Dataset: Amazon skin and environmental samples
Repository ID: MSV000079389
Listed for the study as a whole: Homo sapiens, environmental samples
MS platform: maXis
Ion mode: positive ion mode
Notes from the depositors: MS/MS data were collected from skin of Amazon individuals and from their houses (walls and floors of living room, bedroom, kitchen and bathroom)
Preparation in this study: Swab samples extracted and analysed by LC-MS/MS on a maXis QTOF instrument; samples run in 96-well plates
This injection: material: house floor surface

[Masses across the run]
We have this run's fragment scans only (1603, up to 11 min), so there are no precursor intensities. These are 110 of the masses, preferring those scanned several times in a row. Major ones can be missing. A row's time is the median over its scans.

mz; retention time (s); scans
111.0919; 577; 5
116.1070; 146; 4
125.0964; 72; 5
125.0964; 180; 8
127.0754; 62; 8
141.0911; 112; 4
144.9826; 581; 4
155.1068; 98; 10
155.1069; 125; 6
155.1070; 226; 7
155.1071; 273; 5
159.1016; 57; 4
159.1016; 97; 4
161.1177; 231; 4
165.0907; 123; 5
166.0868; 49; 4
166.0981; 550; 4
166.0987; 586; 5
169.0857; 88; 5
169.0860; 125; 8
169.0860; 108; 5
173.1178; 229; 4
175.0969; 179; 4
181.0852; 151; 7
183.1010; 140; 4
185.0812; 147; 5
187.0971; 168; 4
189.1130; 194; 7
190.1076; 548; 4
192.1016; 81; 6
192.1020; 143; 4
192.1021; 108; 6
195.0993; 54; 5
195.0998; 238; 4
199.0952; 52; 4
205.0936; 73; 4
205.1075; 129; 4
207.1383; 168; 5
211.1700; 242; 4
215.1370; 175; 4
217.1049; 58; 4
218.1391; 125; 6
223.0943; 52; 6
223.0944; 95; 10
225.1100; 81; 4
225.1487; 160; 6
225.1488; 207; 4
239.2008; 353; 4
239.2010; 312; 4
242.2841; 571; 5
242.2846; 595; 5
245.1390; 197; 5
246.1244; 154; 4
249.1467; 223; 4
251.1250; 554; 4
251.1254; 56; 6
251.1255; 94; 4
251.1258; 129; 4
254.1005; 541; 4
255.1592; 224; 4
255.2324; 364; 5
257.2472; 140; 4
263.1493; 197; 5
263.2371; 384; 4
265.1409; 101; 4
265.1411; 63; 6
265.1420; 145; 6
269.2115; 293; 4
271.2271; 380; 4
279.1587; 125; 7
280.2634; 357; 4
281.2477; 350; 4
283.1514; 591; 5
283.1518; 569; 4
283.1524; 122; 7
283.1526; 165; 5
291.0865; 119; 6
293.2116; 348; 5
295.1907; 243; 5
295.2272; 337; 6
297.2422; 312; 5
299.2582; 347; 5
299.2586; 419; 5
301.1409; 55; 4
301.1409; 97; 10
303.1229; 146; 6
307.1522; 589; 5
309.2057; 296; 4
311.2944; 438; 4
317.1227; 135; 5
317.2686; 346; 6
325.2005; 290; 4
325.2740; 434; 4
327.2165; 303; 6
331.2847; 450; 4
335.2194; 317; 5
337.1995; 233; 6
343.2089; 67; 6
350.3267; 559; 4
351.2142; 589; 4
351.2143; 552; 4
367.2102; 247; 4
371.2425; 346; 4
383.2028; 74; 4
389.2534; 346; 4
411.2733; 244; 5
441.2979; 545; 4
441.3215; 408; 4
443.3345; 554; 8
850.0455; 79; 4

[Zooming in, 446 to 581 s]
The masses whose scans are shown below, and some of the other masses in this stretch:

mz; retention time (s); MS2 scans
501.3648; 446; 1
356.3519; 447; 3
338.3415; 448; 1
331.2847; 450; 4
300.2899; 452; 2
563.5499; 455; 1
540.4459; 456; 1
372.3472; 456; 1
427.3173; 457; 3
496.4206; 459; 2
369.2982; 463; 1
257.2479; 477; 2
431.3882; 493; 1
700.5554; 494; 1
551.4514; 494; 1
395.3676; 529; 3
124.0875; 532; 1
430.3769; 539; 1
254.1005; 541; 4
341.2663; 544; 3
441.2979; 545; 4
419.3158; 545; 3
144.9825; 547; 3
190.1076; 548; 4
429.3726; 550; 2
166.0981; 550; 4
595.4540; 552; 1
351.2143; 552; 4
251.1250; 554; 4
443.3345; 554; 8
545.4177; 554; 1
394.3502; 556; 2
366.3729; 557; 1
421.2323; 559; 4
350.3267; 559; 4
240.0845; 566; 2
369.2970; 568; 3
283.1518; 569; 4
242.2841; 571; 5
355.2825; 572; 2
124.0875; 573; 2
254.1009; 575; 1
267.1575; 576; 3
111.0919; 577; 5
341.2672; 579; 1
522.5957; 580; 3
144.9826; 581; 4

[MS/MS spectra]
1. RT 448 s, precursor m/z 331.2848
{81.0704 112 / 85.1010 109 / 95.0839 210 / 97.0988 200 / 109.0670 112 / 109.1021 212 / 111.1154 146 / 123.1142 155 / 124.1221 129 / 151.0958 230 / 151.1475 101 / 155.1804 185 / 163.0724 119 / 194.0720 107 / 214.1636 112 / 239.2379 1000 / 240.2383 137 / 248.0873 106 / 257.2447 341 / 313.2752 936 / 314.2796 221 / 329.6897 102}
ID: Composition C19H39O4+; not identified further. Estimated probability 1.00.
Peak formulas, by exact mass: 313.2752: C19H37O3+ (H2O lost); 239.2379: C16H31O+ (C3H8O3 lost); 155.1804: C11H23+; 151.1475: C11H19+; 151.0958: C6H15O4+; 109.1021: C8H13+; 85.1010: C6H13+; 81.0704: C6H9+

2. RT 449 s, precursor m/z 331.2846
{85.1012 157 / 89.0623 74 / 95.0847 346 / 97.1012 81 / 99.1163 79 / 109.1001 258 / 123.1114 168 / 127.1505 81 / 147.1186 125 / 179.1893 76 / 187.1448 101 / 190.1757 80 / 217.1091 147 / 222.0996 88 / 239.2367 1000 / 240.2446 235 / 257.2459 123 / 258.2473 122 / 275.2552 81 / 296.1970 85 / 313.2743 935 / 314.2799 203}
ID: [M+H]+ of C19H38O4. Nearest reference: MG 16:0; the fit is partial. The isomer Ceratodictyol fits about as well. Class: monoacylglycerol.
Peak formulas, by exact mass: 313.2743: C19H37O3+ (H2O lost); 257.2459: C16H33O2+ (C3H6O2 lost); 239.2367: C16H31O+ (C3H8O3 lost); 109.1001: C8H13+; 97.1012: C7H13+; 95.0847: C7H11+; 85.1012: C6H13+

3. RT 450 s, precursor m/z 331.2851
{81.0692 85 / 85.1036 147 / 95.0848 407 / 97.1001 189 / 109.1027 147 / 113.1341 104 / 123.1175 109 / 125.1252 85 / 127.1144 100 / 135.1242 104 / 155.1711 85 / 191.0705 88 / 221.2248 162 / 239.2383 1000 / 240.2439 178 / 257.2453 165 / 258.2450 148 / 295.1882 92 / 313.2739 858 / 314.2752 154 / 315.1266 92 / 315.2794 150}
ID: Composition C19H39O4+; not identified further. Estimated probability 1.00.
Peak formulas, by exact mass: 313.2739: C19H37O3+ (H2O lost); 239.2383: C16H31O+ (C3H8O3 lost); 123.1175: C9H15+; 95.0848: C7H11+; 81.0692: C6H9+

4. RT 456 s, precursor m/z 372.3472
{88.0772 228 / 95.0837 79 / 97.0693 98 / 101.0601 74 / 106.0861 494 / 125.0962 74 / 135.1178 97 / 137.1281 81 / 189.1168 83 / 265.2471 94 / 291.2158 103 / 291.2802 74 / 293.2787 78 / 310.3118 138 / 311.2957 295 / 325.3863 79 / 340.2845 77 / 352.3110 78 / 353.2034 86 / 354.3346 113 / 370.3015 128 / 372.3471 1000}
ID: Composition C22H46NO3+; not identified further.

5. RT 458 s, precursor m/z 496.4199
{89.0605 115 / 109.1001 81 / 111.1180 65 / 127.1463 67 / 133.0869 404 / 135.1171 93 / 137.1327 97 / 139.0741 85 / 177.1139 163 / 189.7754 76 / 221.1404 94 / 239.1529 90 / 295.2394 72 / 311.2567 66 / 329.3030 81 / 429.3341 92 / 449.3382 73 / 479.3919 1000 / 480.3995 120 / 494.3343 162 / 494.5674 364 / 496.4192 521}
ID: Best ion formula, uncertain: C26H58NO7+. This scan alone may not settle the call. Estimated probability 0.72.
Chance of each structure for C26H54O7 [M+NH4]+: 3,6,9,12,15,18-Hexaoxadotriacontan-1-ol, CCCCCCCCCCCCCCOCCOCCOCCOCCOCCOCCO, p=24%; something else, p=76%
Peak formulas, by exact mass: 496.4192: C26H58NO7+ (precursor); 479.3919: C26H55O7+ (NH3 lost); 137.1327: C10H17+; 135.1171: C10H15+

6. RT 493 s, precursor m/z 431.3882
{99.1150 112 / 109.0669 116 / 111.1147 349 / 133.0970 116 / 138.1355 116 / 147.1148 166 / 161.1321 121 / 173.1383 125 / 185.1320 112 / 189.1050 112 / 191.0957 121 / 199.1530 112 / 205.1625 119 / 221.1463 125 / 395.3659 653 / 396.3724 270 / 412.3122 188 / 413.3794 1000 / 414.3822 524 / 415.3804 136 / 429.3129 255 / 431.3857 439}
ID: Composition C29H51O2+; not identified further.

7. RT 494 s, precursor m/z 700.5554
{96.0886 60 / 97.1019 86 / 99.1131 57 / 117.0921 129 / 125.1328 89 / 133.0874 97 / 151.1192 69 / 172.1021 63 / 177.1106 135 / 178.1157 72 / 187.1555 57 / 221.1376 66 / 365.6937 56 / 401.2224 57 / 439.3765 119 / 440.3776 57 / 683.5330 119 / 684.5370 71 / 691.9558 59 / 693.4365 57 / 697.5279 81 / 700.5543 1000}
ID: Best ion formula, uncertain: C36H78NO11+.

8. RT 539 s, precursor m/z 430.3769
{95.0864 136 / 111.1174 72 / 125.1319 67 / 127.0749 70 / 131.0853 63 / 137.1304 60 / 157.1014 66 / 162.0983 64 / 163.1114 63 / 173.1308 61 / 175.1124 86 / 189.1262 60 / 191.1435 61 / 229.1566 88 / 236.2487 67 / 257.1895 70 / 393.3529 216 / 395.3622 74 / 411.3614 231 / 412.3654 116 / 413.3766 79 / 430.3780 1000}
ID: Mass differences fit H2O to 412.3654. By mass alone: 157.1014 C12H13+, 131.0853 C10H11+, 125.1319 C9H17+, 111.1174 C8H15+, 95.0864 C7H11+.

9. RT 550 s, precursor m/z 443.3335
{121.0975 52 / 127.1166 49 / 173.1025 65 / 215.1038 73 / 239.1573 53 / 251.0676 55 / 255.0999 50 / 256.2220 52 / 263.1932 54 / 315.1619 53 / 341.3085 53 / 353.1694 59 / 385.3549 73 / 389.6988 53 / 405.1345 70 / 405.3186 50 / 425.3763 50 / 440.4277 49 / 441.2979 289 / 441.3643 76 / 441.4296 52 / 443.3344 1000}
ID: By mass alone: 173.1025 C6H13N4O2+.

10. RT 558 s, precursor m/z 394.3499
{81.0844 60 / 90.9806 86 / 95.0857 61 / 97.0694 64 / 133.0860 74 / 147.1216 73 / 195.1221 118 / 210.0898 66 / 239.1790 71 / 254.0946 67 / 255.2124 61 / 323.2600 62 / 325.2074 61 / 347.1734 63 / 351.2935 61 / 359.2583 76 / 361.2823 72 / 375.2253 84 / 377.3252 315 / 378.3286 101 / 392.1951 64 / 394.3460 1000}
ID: By mass alone: 95.0857 C7H11+.

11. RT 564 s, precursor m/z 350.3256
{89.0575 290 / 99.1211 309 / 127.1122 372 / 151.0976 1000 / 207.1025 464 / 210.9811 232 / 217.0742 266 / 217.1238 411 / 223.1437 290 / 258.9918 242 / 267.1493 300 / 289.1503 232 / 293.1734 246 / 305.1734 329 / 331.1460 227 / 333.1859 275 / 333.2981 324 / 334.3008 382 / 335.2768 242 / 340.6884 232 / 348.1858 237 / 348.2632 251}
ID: Best ion formula, uncertain: C19H44NO4+. This scan alone may not settle the call.

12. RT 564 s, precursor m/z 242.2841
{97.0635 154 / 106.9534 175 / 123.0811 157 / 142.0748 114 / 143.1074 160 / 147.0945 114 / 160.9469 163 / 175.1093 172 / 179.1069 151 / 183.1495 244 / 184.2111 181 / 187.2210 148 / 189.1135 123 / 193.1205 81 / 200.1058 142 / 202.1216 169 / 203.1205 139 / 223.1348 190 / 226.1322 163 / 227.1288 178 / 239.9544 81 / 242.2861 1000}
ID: No annotation.

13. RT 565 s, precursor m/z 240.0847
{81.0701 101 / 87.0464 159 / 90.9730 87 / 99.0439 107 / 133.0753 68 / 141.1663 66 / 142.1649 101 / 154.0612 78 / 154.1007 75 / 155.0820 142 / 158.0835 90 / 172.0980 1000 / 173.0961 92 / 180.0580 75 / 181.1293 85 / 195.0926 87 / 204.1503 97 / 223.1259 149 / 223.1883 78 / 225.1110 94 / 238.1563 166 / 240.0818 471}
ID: By mass alone: 133.0753 C8H9N2+, 81.0701 C6H9+.

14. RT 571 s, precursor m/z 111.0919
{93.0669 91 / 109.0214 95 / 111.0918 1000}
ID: Best ion formula, uncertain: C6H11N2+. This scan alone may not settle the call.

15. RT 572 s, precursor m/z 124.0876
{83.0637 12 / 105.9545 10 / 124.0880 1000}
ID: Best ion formula, uncertain: C6H10N3+. This scan alone may not settle the call.

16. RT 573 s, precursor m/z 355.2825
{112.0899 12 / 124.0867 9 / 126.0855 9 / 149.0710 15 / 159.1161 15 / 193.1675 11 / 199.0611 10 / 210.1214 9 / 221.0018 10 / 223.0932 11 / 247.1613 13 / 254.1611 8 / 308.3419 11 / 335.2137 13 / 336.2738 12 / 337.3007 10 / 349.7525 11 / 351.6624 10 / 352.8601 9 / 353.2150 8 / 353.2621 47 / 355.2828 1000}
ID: Best ion formula, uncertain: C19H40NaO4+. This ion alone may not settle the call.

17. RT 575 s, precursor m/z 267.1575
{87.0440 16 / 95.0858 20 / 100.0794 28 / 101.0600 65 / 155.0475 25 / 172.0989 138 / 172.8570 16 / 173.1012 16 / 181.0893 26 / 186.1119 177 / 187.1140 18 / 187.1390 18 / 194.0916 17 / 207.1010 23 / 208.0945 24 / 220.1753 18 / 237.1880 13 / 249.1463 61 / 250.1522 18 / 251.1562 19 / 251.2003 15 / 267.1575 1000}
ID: Mass differences fit H2O to 249.1463. By mass alone: 95.0858 C7H11+, 87.0440 C4H7O2+.

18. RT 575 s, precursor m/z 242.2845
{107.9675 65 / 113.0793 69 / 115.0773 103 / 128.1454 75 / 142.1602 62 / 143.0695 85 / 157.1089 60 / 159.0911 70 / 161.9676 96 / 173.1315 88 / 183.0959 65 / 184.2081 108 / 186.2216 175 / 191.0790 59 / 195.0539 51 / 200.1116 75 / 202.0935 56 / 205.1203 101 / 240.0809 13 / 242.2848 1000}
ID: Composition C16H36N+; not identified further.

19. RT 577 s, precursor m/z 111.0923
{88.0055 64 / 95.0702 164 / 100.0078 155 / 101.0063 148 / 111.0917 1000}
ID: Best ion formula, uncertain: C6H11N2+. This scan alone may not settle the call.

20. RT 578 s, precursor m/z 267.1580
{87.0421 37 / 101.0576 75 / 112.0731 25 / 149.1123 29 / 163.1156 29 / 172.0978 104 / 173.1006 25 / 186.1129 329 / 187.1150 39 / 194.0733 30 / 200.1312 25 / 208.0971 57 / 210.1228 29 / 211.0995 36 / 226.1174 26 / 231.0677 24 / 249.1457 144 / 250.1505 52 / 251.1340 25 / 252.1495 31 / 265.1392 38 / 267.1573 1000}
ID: No annotation.

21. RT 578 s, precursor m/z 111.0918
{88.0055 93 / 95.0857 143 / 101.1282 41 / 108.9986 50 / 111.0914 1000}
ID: Best ion formula, uncertain: C6H11N2+.

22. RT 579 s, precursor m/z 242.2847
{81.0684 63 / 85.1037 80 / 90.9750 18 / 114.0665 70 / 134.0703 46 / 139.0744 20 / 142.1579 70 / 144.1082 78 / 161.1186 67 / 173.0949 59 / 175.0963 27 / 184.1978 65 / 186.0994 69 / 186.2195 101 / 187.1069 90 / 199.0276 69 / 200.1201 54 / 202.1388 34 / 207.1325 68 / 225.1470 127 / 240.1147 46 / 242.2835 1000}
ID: Best ion formula, uncertain: C16H36N+.

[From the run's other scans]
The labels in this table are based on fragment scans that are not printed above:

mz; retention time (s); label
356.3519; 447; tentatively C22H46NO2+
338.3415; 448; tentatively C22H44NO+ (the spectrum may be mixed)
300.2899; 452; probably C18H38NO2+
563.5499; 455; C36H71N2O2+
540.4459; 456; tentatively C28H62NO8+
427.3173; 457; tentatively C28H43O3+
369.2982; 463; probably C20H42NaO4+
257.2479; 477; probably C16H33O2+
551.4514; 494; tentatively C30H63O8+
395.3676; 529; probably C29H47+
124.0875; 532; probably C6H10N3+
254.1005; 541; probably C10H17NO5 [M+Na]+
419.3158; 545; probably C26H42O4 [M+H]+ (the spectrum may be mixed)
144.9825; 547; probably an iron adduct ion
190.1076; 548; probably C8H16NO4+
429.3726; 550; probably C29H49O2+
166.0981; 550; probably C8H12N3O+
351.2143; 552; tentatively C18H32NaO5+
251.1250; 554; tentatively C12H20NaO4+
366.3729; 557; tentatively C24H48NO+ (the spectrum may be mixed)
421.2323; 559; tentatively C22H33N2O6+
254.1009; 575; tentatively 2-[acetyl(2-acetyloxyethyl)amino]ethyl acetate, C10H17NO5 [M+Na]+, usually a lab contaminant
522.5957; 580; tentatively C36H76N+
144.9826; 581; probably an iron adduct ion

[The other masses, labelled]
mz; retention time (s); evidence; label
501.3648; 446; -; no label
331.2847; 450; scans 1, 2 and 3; tentatively MG 16:0 or an isomer, C19H38O4 [M+H]+
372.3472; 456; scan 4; probably C22H46NO3+
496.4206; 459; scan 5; tentatively C26H58NO7+
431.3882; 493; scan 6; probably C29H51O2+
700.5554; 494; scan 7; tentatively C36H78NO11+
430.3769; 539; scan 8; no label
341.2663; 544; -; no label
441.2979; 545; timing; probably [M+Na]+ of the molecule that gives 419.3158 (C26H42O4)
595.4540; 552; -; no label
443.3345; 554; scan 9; no label
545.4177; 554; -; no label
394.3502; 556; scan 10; no label
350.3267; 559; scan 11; tentatively C19H44NO4+
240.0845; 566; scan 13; no label
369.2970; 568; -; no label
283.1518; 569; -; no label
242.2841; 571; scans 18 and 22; probably C16H36N+
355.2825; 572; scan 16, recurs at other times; tentatively C19H40NaO4+ (perhaps background, or a peak's tail)
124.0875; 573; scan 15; tentatively C6H10N3+
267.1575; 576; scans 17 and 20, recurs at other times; no label (perhaps background, or a peak's tail)
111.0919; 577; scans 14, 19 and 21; tentatively C6H11N2+
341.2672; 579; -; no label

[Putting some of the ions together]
- At 545 s, 2 masses probably come from one molecule, C26H42O4: 419.3158 [M+H]+ and 441.2979 [M+Na]+.